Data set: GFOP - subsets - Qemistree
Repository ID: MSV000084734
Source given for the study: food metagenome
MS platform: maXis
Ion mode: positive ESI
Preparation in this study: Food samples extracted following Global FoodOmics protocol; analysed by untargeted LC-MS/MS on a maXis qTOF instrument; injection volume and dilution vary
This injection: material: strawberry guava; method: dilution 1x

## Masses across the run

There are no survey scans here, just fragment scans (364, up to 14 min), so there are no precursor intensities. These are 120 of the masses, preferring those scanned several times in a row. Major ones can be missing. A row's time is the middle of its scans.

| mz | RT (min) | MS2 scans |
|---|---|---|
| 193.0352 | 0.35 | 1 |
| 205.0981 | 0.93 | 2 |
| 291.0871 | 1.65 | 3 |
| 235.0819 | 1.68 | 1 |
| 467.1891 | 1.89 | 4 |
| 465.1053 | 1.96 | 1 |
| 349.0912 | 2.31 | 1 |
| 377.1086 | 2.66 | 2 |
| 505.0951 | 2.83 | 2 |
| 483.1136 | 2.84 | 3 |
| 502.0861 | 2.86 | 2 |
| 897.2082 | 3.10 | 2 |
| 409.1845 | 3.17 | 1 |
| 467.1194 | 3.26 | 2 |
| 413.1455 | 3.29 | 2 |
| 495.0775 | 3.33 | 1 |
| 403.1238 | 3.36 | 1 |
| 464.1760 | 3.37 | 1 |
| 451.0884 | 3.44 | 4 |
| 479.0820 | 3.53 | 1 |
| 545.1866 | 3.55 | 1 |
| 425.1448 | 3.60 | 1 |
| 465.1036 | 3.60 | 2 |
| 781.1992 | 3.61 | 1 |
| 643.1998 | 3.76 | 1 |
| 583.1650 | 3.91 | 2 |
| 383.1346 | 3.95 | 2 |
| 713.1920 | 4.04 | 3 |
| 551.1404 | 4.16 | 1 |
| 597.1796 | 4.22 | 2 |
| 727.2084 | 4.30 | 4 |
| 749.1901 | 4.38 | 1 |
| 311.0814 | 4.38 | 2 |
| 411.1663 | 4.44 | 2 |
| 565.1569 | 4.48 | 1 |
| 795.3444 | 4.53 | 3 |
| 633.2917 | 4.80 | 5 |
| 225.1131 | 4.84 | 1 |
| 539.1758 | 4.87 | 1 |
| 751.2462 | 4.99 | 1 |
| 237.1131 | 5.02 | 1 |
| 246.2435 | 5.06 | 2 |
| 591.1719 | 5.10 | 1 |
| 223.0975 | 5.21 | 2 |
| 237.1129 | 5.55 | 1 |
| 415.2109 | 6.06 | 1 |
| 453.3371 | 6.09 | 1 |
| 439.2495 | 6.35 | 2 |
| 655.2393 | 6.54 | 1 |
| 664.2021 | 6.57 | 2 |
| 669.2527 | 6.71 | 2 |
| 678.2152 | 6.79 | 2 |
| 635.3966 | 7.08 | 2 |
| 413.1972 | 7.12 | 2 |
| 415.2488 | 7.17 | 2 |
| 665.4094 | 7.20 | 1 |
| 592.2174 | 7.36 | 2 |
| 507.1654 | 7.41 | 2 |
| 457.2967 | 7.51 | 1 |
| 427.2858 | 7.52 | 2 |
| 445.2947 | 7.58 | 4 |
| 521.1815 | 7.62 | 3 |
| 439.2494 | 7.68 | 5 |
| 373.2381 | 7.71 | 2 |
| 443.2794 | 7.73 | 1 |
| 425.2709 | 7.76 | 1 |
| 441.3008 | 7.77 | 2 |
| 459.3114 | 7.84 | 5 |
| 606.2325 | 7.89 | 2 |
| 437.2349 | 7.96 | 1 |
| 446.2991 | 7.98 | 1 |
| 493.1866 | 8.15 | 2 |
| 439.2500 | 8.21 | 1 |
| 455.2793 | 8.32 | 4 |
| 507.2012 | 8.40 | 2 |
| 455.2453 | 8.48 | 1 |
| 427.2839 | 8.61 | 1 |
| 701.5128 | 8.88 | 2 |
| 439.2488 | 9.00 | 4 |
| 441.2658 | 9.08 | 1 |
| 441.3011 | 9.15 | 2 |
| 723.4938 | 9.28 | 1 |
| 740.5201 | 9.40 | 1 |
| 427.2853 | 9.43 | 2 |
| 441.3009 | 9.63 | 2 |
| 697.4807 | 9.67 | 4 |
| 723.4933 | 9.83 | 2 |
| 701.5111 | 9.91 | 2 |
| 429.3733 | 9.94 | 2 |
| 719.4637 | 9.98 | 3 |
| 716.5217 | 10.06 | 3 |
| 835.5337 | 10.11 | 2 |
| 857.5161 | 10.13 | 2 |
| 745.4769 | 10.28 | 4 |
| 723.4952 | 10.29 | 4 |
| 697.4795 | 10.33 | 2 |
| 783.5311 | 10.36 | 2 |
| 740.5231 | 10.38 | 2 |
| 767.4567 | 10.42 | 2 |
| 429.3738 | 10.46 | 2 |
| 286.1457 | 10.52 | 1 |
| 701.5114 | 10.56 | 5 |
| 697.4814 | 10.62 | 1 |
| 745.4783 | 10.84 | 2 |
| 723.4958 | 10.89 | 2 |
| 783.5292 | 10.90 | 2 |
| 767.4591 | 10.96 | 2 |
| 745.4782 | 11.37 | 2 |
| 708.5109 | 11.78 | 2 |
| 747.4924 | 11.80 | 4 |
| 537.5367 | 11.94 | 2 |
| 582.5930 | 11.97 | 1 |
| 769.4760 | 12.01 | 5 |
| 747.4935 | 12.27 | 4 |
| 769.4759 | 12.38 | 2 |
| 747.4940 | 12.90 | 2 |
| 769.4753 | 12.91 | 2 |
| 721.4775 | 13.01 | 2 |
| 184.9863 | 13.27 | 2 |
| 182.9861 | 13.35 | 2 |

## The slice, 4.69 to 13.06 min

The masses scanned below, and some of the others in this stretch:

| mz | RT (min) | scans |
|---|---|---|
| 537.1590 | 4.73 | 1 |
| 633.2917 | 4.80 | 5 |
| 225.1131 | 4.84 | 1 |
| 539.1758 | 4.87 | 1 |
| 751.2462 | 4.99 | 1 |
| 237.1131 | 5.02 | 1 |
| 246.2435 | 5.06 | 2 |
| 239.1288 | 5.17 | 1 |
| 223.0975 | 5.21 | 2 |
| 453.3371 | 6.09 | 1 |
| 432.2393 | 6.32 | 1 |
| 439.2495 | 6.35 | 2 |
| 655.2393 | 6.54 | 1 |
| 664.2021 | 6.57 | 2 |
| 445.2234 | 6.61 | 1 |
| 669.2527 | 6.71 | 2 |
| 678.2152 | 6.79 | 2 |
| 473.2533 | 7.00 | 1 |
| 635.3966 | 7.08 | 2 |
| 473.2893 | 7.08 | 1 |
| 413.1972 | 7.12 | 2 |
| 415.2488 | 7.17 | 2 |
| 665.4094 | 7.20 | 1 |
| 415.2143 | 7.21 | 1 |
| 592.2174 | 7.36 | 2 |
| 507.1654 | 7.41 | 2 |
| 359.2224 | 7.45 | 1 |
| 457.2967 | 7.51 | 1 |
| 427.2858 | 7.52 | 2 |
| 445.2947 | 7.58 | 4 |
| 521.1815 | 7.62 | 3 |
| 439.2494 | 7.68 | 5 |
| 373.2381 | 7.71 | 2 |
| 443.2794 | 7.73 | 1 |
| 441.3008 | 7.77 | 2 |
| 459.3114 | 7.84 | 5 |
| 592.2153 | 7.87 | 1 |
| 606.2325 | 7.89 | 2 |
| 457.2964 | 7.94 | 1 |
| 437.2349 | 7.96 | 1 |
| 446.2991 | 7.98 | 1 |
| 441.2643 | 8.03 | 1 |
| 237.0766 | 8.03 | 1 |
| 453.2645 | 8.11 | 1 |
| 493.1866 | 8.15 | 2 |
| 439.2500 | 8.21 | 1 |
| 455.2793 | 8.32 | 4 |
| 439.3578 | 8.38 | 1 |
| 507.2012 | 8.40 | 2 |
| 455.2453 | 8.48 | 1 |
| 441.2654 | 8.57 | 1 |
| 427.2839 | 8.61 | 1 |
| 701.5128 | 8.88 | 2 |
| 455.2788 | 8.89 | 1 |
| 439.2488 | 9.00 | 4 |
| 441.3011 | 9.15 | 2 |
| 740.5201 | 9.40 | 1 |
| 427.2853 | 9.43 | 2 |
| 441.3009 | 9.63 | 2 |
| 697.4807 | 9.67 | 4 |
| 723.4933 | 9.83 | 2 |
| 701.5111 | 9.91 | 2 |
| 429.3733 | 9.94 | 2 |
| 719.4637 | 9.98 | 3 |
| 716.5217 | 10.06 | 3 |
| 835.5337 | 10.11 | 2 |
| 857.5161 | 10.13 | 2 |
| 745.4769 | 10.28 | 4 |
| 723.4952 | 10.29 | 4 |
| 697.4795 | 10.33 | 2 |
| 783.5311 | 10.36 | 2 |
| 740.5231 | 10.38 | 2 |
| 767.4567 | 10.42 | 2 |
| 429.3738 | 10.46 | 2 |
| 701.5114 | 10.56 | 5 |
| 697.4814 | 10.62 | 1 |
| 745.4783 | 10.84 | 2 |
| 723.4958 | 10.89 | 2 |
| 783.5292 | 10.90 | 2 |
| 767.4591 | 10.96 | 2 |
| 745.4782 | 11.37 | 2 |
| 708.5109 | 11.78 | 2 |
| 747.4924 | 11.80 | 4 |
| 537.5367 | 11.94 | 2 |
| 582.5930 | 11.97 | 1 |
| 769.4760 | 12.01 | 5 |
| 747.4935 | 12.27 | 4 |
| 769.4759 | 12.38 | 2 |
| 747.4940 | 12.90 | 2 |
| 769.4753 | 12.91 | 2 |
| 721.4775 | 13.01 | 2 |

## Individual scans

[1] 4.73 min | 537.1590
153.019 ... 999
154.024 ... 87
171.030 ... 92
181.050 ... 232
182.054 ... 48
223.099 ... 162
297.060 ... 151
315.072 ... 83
C25H29O13+; most likely C25H28O13 as [M+H]+. No structure assigned.
Ranked candidates for C25H28O13 [M+H]+:
  Cc1c(O)c2c(c(C)c1OC1OC(COC(=O)c3cc(O)c(O)c(O)c3)C(O)C(O)C1O)OC(C)CC2=O (in silico) (0.11)
  other (0.89)
Peaks:
  315.072 = C13H15O9+
  297.060 = C13H13O8+
  223.099 = C12H15O4+
  181.050 = C9H9O4+
  171.030 = C7H7O5+
  153.019 = C7H5O4+

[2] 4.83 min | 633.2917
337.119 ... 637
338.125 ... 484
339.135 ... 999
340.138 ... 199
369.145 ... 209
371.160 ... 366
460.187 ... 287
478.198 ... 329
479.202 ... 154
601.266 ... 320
[M+H]+ of C34H40N4O8; best candidate, uncertain: C=CC1=C(C)C(Cc2[nH]c(C3c4[nH]c(CC5NC(=O)C(C)=C5CCO)c(C)c4C(=O)C3C(=O)OC)c(CCC(=O)O)c2C)NC1=O.
Ranked candidates for C34H40N4O8 [M+H]+:
  C=CC1=C(C)C(Cc2[nH]c(C3c4[nH]c(CC5NC(=O)C(C)=C5CCO)c(C)c4C(=O)C3C(=O)OC)c(CCC(=O)O)c2C)NC1=O (0.66)
  other (0.34)
Peaks:
  601.266 = C33H37N4O7+
  478.198 = C26H28N3O6+
  460.187 = C26H26N3O5+
  371.160 = C20H23N2O5+
  369.145 = C20H21N2O5+
  339.135 = C19H19N2O4+
  338.125 = C16H20NO7+
  337.119 = C19H17N2O4+

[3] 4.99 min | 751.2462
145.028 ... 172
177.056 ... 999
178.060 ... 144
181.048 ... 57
Best ion formula, uncertain: C35H43O18+.
Peaks:
  177.056 = C10H9O3+
  145.028 = C9H5O2+

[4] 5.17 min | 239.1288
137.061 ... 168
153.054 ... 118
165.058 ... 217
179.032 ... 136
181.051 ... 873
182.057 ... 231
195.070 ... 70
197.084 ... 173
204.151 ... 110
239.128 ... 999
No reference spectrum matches. Formula candidates: C13H19O4+, score 0.16. Fragments with one fitting formula: 137.061 C8H9O2+.

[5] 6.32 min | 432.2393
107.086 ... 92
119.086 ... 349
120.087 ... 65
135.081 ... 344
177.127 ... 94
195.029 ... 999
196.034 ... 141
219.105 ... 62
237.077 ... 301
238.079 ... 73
Best ion formula, uncertain: C24H34NO6+.
Ranked candidates for C24H30O6 [M+NH4]+:
  CC(=O)Oc1c(OCC=C(C)CCC=C(C)C)c2ccc(OC(C)C)cc2oc1=O (0.06)
  CC(=O)Oc1c(OCC=C(C)CCC=C(C)C)c2c(OC(C)C)cccc2oc1=O (0.06)
  CC(=O)Oc1c(OCC=C(C)CCC=C(C)C)c2cccc(OC(C)C)c2oc1=O (0.05)
  CC(=O)Oc1c(OC(C)C)c(=O)oc2c(OCC=C(C)CCC=C(C)C)cccc12 (0.05)
  CC(=O)Oc1cccc2oc(=O)c(OC(C)C)c(OCC=C(C)CCC=C(C)C)c12 (0.05)
  other (0.73)
Peaks:
  237.077 = C12H13O5+
  195.029 = C9H7O5+
  177.127 = C12H17O+
  135.081 = C9H11O+
  119.086 = C9H11+
  107.086 = C8H11+

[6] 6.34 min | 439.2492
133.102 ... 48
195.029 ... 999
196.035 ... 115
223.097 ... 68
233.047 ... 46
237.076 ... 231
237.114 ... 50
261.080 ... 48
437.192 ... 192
Best ion formula, uncertain: C27H35O5+.
Peaks:
  237.114 = C13H17O4+
  237.076 = C12H13O5+
  223.097 = C12H15O4+
  195.029 = C9H7O5+
  133.102 = C10H13+

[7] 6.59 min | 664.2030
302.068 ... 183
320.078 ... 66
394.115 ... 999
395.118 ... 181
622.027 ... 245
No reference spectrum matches. Formula candidates: C34H34NO13+, score 0.21.

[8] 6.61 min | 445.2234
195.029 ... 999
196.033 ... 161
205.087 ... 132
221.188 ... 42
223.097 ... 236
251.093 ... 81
Best ion formula, uncertain: C25H33O7+.
Peaks:
  251.093 = C13H15O5+
  223.097 = C12H15O4+
  205.087 = C12H13O3+
  195.029 = C9H7O5+

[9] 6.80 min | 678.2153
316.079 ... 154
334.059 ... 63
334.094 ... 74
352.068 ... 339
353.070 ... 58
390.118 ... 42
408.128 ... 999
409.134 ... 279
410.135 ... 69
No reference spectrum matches. Formula candidates: C30H36N3O15+, score 0.17.

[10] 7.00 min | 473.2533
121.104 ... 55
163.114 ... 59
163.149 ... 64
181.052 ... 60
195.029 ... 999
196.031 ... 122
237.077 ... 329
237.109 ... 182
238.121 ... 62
Best ion formula, uncertain: C27H37O7+.
Peaks:
  237.077 = C12H13O5+
  195.029 = C9H7O5+
  163.149 = C12H19+

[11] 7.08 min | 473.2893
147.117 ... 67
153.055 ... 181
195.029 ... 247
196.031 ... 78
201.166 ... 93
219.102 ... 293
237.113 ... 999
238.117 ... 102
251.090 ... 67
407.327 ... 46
Best ion formula, uncertain: C28H41O6+.
Peaks:
  237.113 = C13H17O4+
  219.102 = C13H15O3+
  195.029 = C9H7O5+
  153.055 = C8H9O3+
  147.117 = C11H15+

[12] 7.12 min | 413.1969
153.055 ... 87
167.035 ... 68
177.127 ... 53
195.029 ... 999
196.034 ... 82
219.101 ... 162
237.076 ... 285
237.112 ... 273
Best ion formula, uncertain: C24H29O6+.
Peaks:
  237.112 = C13H17O4+
  237.076 = C12H13O5+
  219.101 = C13H15O3+
  195.029 = C9H7O5+
  167.035 = C8H7O4+
  153.055 = C8H9O3+

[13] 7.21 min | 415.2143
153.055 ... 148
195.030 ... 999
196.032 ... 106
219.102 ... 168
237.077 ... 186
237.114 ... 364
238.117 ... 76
C24H31O6+; most likely C24H30O6 as [M+H]+. No structure assigned.
Ranked candidates for C24H30O6 [M+H]+:
  CC(=O)Oc1c(OCC=C(C)CCC=C(C)C)c2c(OC(C)C)cccc2oc1=O (0.15)
  CC(=O)Oc1c(OCC=C(C)CCC=C(C)C)c2ccc(OC(C)C)cc2oc1=O (0.08)
  CC(=O)Oc1c(OC(C)C)c(=O)oc2cc(OCC=C(C)CCC=C(C)C)ccc12 (0.07)
  CC(=O)Oc1cccc2oc(=O)c(OCC=C(C)CCC=C(C)C)c(OC(C)C)c12 (0.05)
  CC(=O)Oc1c(OCC=C(C)CCC=C(C)C)c(=O)oc2cccc(OC(C)C)c12 (0.03)
  other (0.62)
Peaks:
  237.114 = C13H17O4+
  237.077 = C12H13O5+
  219.102 = C13H15O3+
  195.030 = C9H7O5+
  153.055 = C8H9O3+

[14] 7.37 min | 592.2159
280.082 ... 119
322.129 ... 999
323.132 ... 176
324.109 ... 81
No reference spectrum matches. Formula candidates: C27H34N3O12+, score 0.18.

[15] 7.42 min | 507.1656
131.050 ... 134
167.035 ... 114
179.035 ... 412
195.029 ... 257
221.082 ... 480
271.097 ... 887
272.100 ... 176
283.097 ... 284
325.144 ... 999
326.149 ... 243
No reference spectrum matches. Formula candidates: C20H31N2O11S+, score 0.09.

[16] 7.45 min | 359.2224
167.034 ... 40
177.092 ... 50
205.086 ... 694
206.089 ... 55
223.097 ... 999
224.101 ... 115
Composition C22H31O4+; not identified further.
Peaks:
  223.097 = C12H15O4+
  177.092 = C11H13O2+
  167.034 = C8H7O4+

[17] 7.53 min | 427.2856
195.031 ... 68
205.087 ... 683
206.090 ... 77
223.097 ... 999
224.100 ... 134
Best ion formula, uncertain: C27H39O4+.
Peaks:
  223.097 = C12H15O4+
  205.087 = C12H13O3+

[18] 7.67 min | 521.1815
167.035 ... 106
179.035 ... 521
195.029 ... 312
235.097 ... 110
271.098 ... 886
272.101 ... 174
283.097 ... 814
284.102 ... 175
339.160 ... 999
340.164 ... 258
Best ion formula, uncertain: C29H29O9+.
Peaks:
  339.160 = C21H23O4+
  283.097 = C17H15O4+
  271.098 = C16H15O4+
  235.097 = C13H15O4+
  195.029 = C9H7O5+
  179.035 = C9H7O4+
  167.035 = C8H7O4+

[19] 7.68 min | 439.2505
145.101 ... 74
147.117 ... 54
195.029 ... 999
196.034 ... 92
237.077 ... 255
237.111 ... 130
Best ion formula, uncertain: C27H35O5+.
Peaks:
  237.077 = C12H13O5+
  195.029 = C9H7O5+
  147.117 = C11H15+
  145.101 = C11H13+

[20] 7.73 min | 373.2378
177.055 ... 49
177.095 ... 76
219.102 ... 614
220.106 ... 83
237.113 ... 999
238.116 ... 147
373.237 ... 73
C23H33O4+; most likely C23H32O4 as [M+H]+. No structure assigned.
Ranked candidates for C23H32O4 [M+H]+:
  CC(C)C(=O)C1=C(O)C2=C(OC3(C)C(C2)CC2CC3C2(C)C)C(C)(C)C1=O (0.05)
  CC(C)C(=O)C1=C(O)C2=C(OC3(CC2)CCC2CC3C2(C)C)C(C)(C)C1=O (0.05)
  other (0.90)
Peaks:
  373.237 = precursor
  237.113 = C13H17O4+
  219.102 = C13H15O3+
  177.055 = C10H9O3+

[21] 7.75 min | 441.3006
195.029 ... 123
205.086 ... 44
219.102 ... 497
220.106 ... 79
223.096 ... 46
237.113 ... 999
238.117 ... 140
Best ion formula, uncertain: C28H41O4+. This ion alone may not settle the call.
Peaks:
  237.113 = C13H17O4+
  223.096 = C12H15O4+
  219.102 = C13H15O3+
  205.086 = C12H13O3+

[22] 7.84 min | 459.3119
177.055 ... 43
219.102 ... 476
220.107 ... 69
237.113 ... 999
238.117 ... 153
Best ion formula, uncertain: C28H43O5+.
Peaks:
  237.113 = C13H17O4+
  219.102 = C13H15O3+
  177.055 = C10H9O3+

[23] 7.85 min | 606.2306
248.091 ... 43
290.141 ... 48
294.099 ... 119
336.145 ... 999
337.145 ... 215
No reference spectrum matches. Formula candidates: C28H36N3O12+, score 0.15.

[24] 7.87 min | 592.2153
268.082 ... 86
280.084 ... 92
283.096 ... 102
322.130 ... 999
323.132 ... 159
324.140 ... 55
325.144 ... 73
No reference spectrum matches. Formula candidates: C27H34N3O12+, score 0.19.

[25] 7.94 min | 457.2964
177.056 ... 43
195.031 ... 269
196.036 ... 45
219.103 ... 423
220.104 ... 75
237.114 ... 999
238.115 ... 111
Composition C28H41O5+; not identified further.
Peaks:
  237.114 = C13H17O4+
  219.103 = C13H15O3+
  177.056 = C10H9O3+

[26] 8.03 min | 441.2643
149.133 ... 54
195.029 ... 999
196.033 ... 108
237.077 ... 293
C27H37O5+; most likely C27H36O5 as [M+H]+. No structure assigned.
Ranked candidates:
  CC(C)CC1c2c(O)c(C=O)c(O)c(C=O)c2OC23CCC1(C)C2C1C(CC3C)C1(C)C as [M+H]+ (0.17)
  CCCC1c2c(O)c(C=O)c(O)c(C=O)c2OC2(C)CCC3C(C=C(C)CCC12)C3(C)C as [M+H]+ (0.16)
  CC(C)CC(c1c(O)c(C=O)c(O)c(C=O)c1O)C1CCC(C)(O)C2C1CCC1C2C1(C)C as [M+H-H2O]+ (0.06)
  C=C1CCC2C(C3C1CCC3(C)Cc1c(O)c(C=O)c(O)c(C(=O)CCC)c1O)C2(C)C as [M+H]+ (0.03)
  other (0.58)
Peaks:
  237.077 = C12H13O5+
  195.029 = C9H7O5+
  149.133 = C11H17+

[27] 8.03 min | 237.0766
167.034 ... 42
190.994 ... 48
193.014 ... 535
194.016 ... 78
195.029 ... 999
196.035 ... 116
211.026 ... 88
Best ion formula, uncertain: C12H13O5+.
Ranked candidates for C12H12O5 [M+H]+:
  Cc1c(O)c(C=O)c2c(c1O)C(=O)CC(C)O2 (in silico) (0.07)
  CC=CC(=O)c1c(O)c(C)c(O)c(C=O)c1O (in silico) (0.06)
  other (0.87)
Peaks:
  195.029 = C9H7O5+
  193.014 = C9H5O5+
  167.034 = C8H7O4+

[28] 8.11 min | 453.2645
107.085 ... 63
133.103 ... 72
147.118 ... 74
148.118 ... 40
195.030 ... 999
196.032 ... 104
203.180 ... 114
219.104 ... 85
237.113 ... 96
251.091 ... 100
Best ion formula, uncertain: C28H37O5+.
Peaks:
  251.091 = C13H15O5+
  237.113 = C13H17O4+
  203.180 = C15H23+
  195.030 = C9H7O5+
  147.118 = C11H15+
  133.103 = C10H13+
  107.085 = C8H11+

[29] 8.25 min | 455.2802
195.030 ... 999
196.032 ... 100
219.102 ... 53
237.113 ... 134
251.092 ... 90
Composition C28H39O5+; not identified further.
Peaks:
  251.092 = C13H15O5+
  237.113 = C13H17O4+
  219.102 = C13H15O3+
  195.030 = C9H7O5+

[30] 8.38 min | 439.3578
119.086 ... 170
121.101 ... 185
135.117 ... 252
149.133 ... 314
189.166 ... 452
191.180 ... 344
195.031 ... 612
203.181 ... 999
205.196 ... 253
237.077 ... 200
Composition C30H47O2+; not identified further.
Ranked candidates:
  Oleanolic acid, CC1(C)CCC2(C(=O)O)CCC3(C)C(=CCC4C5(C)CCC(O)C(C)(C)C5CCC43C)C2C1 as [M+H-H2O]+ (0.10)
  Ursolic acid (Malol), CC1CC(C(=O)O)C2CCC3(C)C(=CCC4C5(C)CCC(O)C(C)(C)C5CCC43C)C2C1C as [M+H-H2O]+ (0.09)
  CC1(C)CCC2(C(=O)O)CCC3(C)C(=CCC4C5(C)CC=CC(C)(C)C5CCC43C)C2C1 as [M+H]+ (0.04)
  CC1CCC2(C(=O)O)CCC3(C)C(=CCC4C5(C)CC=CC(C)(C)C5CCC43C)C2C1C as [M+H]+ (0.03)
  other (0.74)
Peaks:
  205.196 = C15H25+
  203.181 = C15H23+
  191.180 = C14H23+
  189.166 = C14H21+
  149.133 = C11H17+
  135.117 = C10H15+
  121.101 = C9H13+
  119.086 = C9H11+

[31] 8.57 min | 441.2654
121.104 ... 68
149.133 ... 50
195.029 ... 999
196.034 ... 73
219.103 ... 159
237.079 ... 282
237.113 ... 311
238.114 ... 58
C27H37O5+; most likely C27H36O5 as [M+H]+. No structure assigned.
Ranked candidates:
  CC(C)CC1c2c(O)c(C=O)c(O)c(C=O)c2OC23CCC1(C)C2C1C(CC3C)C1(C)C as [M+H]+ (0.17)
  CCCC1c2c(O)c(C=O)c(O)c(C=O)c2OC2(C)CCC3C(C=C(C)CCC12)C3(C)C as [M+H]+ (0.16)
  CC(C)CC(c1c(O)c(C=O)c(O)c(C=O)c1O)C1CCC(C)(O)C2C1CCC1C2C1(C)C as [M+H-H2O]+ (0.06)
  C=C1CCC2C(C3C1CCC3(C)Cc1c(O)c(C=O)c(O)c(C(=O)CCC)c1O)C2(C)C as [M+H]+ (0.03)
  other (0.58)
Peaks:
  237.113 = C13H17O4+
  219.103 = C13H15O3+
  195.029 = C9H7O5+
  149.133 = C11H17+

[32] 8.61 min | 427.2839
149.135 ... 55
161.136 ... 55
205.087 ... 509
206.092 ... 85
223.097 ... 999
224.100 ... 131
Best ion formula, uncertain: C27H39O4+.
Peaks:
  223.097 = C12H15O4+
  205.087 = C12H13O3+

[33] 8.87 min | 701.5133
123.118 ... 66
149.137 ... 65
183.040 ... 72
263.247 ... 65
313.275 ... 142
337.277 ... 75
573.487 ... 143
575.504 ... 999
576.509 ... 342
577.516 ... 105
Composition C39H74O8P+; not identified further. This ion alone may not settle the call.
Peaks:
  575.504 = C37H67O4+
  337.277 = C21H37O3+
  313.275 = C19H37O3+
  123.118 = C9H15+

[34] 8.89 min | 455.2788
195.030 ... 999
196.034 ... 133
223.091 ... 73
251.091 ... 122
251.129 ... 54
Composition C28H39O5+; not identified further.
Peaks:
  251.129 = C14H19O4+
  195.030 = C9H7O5+

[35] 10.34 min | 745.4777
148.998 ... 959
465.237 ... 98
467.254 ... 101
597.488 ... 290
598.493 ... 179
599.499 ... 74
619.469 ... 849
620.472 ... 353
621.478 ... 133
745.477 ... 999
C41H71NaO8P+; most likely C41H71O8P as [M+Na]+. No structure assigned.
Peaks:
  745.477 = precursor
  467.254 = C23H41NaO6P+
  148.998 = C2H7NaO4P+

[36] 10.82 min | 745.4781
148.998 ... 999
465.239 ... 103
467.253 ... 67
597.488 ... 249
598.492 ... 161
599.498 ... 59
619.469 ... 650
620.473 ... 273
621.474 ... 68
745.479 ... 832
C41H71NaO8P+; most likely C41H71O8P as [M+Na]+. No structure assigned.
Peaks:
  745.479 = precursor
  467.253 = C23H41NaO6P+
  465.239 = C23H39NaO6P+
  148.998 = C2H7NaO4P+

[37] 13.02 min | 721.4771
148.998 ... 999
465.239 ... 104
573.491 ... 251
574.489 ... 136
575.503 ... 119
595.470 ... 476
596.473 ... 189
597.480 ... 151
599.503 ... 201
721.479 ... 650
C39H71NaO8P+; most likely C39H71O8P as [M+Na]+. No structure assigned. Likely class: Glycerophospholipids.
Peaks:
  599.503 = C37H68NaO4+
  575.503 = C35H68NaO4+
  465.239 = C23H39NaO6P+
  148.998 = C2H7NaO4P+

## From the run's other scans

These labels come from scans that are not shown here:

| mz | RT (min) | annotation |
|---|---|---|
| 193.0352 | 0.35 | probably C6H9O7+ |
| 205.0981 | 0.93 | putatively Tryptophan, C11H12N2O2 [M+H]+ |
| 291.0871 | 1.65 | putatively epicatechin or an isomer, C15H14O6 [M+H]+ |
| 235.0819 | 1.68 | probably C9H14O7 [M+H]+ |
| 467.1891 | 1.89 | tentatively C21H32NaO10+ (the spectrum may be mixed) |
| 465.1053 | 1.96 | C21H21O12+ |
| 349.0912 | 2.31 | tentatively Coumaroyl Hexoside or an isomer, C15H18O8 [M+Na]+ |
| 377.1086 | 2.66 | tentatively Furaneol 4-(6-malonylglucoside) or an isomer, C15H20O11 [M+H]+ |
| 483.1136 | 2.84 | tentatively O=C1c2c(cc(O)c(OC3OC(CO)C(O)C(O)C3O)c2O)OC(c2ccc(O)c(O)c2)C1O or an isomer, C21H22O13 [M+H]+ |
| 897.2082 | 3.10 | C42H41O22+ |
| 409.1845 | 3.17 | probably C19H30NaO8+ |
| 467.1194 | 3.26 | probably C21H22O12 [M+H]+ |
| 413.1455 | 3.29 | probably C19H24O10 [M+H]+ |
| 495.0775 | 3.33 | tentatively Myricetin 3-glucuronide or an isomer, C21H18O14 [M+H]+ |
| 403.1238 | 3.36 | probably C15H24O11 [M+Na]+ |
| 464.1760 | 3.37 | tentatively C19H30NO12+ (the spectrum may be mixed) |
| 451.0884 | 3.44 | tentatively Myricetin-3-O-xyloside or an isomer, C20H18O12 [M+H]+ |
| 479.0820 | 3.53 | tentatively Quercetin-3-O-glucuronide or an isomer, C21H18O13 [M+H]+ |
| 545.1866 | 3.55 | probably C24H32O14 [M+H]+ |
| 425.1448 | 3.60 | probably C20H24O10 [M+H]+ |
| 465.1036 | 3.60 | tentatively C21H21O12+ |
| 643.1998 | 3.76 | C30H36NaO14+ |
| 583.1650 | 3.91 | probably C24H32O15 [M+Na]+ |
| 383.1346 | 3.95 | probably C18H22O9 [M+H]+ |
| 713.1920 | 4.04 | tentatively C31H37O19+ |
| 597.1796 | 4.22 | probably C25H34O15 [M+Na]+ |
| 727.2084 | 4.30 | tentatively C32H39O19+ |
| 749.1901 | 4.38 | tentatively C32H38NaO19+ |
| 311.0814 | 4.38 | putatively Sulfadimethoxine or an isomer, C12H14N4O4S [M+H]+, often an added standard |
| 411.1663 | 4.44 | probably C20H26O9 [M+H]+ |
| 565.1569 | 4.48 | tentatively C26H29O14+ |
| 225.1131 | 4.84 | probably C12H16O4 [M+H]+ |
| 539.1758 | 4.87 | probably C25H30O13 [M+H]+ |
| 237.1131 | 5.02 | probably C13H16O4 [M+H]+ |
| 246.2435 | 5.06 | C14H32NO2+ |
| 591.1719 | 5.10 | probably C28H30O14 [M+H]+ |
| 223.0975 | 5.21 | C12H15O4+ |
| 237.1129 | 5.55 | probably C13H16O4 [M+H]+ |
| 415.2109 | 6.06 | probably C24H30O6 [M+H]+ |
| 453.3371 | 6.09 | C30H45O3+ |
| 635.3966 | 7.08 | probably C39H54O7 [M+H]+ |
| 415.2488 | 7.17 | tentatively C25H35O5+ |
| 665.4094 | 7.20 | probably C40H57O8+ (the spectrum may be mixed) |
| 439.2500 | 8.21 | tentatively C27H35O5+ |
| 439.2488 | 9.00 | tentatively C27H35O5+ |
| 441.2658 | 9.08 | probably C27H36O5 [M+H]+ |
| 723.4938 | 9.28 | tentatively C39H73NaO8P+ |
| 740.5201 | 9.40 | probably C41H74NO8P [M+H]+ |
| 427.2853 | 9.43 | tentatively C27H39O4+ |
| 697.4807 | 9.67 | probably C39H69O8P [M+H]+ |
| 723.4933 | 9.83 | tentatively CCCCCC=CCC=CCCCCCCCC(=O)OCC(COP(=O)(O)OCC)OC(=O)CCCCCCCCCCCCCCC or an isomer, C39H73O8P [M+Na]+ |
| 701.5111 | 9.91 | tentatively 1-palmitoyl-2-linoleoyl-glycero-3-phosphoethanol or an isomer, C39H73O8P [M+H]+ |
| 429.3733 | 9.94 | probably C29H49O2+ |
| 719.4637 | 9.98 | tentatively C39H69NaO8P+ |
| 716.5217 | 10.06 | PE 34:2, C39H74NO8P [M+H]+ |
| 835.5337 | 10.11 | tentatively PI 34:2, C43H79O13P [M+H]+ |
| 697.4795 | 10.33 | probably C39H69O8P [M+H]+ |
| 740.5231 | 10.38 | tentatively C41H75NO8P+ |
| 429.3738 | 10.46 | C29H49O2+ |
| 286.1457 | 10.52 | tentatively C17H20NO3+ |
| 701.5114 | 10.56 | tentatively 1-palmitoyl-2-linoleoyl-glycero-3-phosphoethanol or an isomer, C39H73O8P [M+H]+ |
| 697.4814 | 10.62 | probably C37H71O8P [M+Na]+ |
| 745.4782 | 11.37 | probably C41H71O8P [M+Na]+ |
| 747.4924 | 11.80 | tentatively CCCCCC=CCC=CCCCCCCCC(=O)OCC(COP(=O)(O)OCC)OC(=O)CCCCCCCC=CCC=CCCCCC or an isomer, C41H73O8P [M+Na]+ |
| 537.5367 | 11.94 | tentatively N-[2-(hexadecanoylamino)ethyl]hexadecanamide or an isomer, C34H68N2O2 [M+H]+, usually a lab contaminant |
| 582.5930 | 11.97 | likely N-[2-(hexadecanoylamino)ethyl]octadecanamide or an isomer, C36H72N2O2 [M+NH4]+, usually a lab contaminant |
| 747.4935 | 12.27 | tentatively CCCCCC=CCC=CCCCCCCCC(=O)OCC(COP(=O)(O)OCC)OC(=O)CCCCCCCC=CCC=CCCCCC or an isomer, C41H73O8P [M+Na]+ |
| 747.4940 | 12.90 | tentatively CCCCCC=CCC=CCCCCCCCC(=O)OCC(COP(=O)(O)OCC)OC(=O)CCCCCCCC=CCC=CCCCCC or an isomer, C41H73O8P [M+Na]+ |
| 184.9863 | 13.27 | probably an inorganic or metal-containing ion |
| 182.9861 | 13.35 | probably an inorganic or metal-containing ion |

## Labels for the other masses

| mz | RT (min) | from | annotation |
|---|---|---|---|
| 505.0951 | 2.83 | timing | probably [M+Na]+ of the molecule that gives 483.1136 (C21H22O13) |
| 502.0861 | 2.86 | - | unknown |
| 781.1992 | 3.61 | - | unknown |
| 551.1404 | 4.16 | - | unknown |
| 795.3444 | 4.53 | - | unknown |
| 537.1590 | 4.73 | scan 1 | probably C25H28O13 [M+H]+ |
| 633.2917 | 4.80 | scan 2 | tentatively C=CC1=C(C)C(Cc2[nH]c(C3c4[nH]c(CC5NC(=O)C(C)=C5CCO)c(C)c4C(=O)C3C(=O)OC)c(CCC(=O)O)c2C)NC1=O, C34H40N4O8 [M+H]+ |
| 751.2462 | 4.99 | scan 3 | tentatively C35H43O18+ |
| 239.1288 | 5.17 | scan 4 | unknown |
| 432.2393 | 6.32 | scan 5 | tentatively C24H34NO6+ |
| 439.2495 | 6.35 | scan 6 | tentatively C27H35O5+ |
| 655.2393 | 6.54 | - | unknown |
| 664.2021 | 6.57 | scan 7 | unknown |
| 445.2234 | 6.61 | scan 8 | tentatively C25H33O7+ |
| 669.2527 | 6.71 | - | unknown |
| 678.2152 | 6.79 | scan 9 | unknown |
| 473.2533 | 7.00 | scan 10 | tentatively C27H37O7+ |
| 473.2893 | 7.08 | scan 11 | tentatively C28H41O6+ |
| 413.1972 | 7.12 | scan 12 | tentatively C24H29O6+ |
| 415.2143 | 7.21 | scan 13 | probably C24H30O6 [M+H]+ |
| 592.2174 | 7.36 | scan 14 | unknown |
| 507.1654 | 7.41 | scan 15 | unknown |
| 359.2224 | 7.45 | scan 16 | C22H31O4+ |
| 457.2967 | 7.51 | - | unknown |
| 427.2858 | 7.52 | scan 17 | tentatively C27H39O4+ |
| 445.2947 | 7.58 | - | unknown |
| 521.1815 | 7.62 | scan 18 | tentatively C29H29O9+ |
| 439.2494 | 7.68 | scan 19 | tentatively C27H35O5+ |
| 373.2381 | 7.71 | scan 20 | probably C23H32O4 [M+H]+ |
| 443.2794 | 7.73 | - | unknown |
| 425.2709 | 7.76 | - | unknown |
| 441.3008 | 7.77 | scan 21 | tentatively C28H41O4+ |
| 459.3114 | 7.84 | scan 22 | tentatively C28H43O5+ |
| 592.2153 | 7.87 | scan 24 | unknown |
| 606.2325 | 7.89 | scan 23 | unknown |
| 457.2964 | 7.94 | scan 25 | C28H41O5+ |
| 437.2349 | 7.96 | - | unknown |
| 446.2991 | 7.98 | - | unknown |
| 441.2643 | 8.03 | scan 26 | probably C27H36O5 [M+H]+ |
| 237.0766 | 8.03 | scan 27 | tentatively C12H13O5+ |
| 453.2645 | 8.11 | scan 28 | tentatively C28H37O5+ |
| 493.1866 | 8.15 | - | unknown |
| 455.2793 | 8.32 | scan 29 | C28H39O5+ |
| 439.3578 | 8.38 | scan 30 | C30H47O2+ |
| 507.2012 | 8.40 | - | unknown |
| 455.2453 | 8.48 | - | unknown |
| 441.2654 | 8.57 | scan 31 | probably C27H36O5 [M+H]+ |
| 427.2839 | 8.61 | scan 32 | tentatively C27H39O4+ |
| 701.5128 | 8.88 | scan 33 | probably C39H74O8P+ |
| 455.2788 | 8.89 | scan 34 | C28H39O5+ |
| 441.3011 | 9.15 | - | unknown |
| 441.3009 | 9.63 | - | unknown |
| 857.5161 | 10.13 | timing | probably [M+Na]+ of the molecule that gives 835.5337 (tentatively PI 34:2) |
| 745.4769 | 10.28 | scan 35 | probably C41H71O8P [M+Na]+ |
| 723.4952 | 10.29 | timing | probably [M+H]+ of the molecule that gives 745.4769 (C41H71O8P) |
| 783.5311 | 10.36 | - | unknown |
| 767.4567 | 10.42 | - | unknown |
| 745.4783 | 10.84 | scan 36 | probably C41H71O8P [M+Na]+ |
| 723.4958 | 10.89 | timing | probably [M+H]+ of the molecule that gives 745.4783 (C41H71O8P) |
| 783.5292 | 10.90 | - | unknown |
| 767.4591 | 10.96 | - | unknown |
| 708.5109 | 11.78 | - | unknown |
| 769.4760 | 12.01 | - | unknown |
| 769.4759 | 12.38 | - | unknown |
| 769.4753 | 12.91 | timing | probably [M+2Na-H]+ of the molecule that gives 747.4940 (C41H73O8P) |
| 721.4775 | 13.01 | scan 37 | probably C39H71O8P [M+Na]+ |

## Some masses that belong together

- At 2.84 min, 2 masses probably come from one molecule, tentatively O=C1c2c(cc(O)c(OC3OC(CO)C(O)C(O)C3O)c2O)OC(c2ccc(O)c(O)c2)C1O or an isomer (C21H22O13): 483.1136 [M+H]+ and 505.0951 [M+Na]+.
- At 10.11 min, 2 masses probably come from one molecule, tentatively PI 34:2 (C43H79O13P): 835.5337 [M+H]+ and 857.5161 [M+Na]+.
- At 10.28 min, 2 masses probably come from one molecule, C41H71O8P: 745.4769 [M+Na]+ and 723.4952 [M+H]+.
- At 10.84 min, 2 masses probably come from one molecule, C41H71O8P: 745.4783 [M+Na]+ and 723.4958 [M+H]+.
- At 12.90 min, 2 masses probably come from one molecule, tentatively CCCCCC=CCC=CCCCCCCCC(=O)OCC(COP(=O)(O)OCC)OC(=O)CCCCCCCC=CCC=CCCCCC or an isomer (C41H73O8P): 747.4940 [M+Na]+ and 769.4753 [M+2Na-H]+.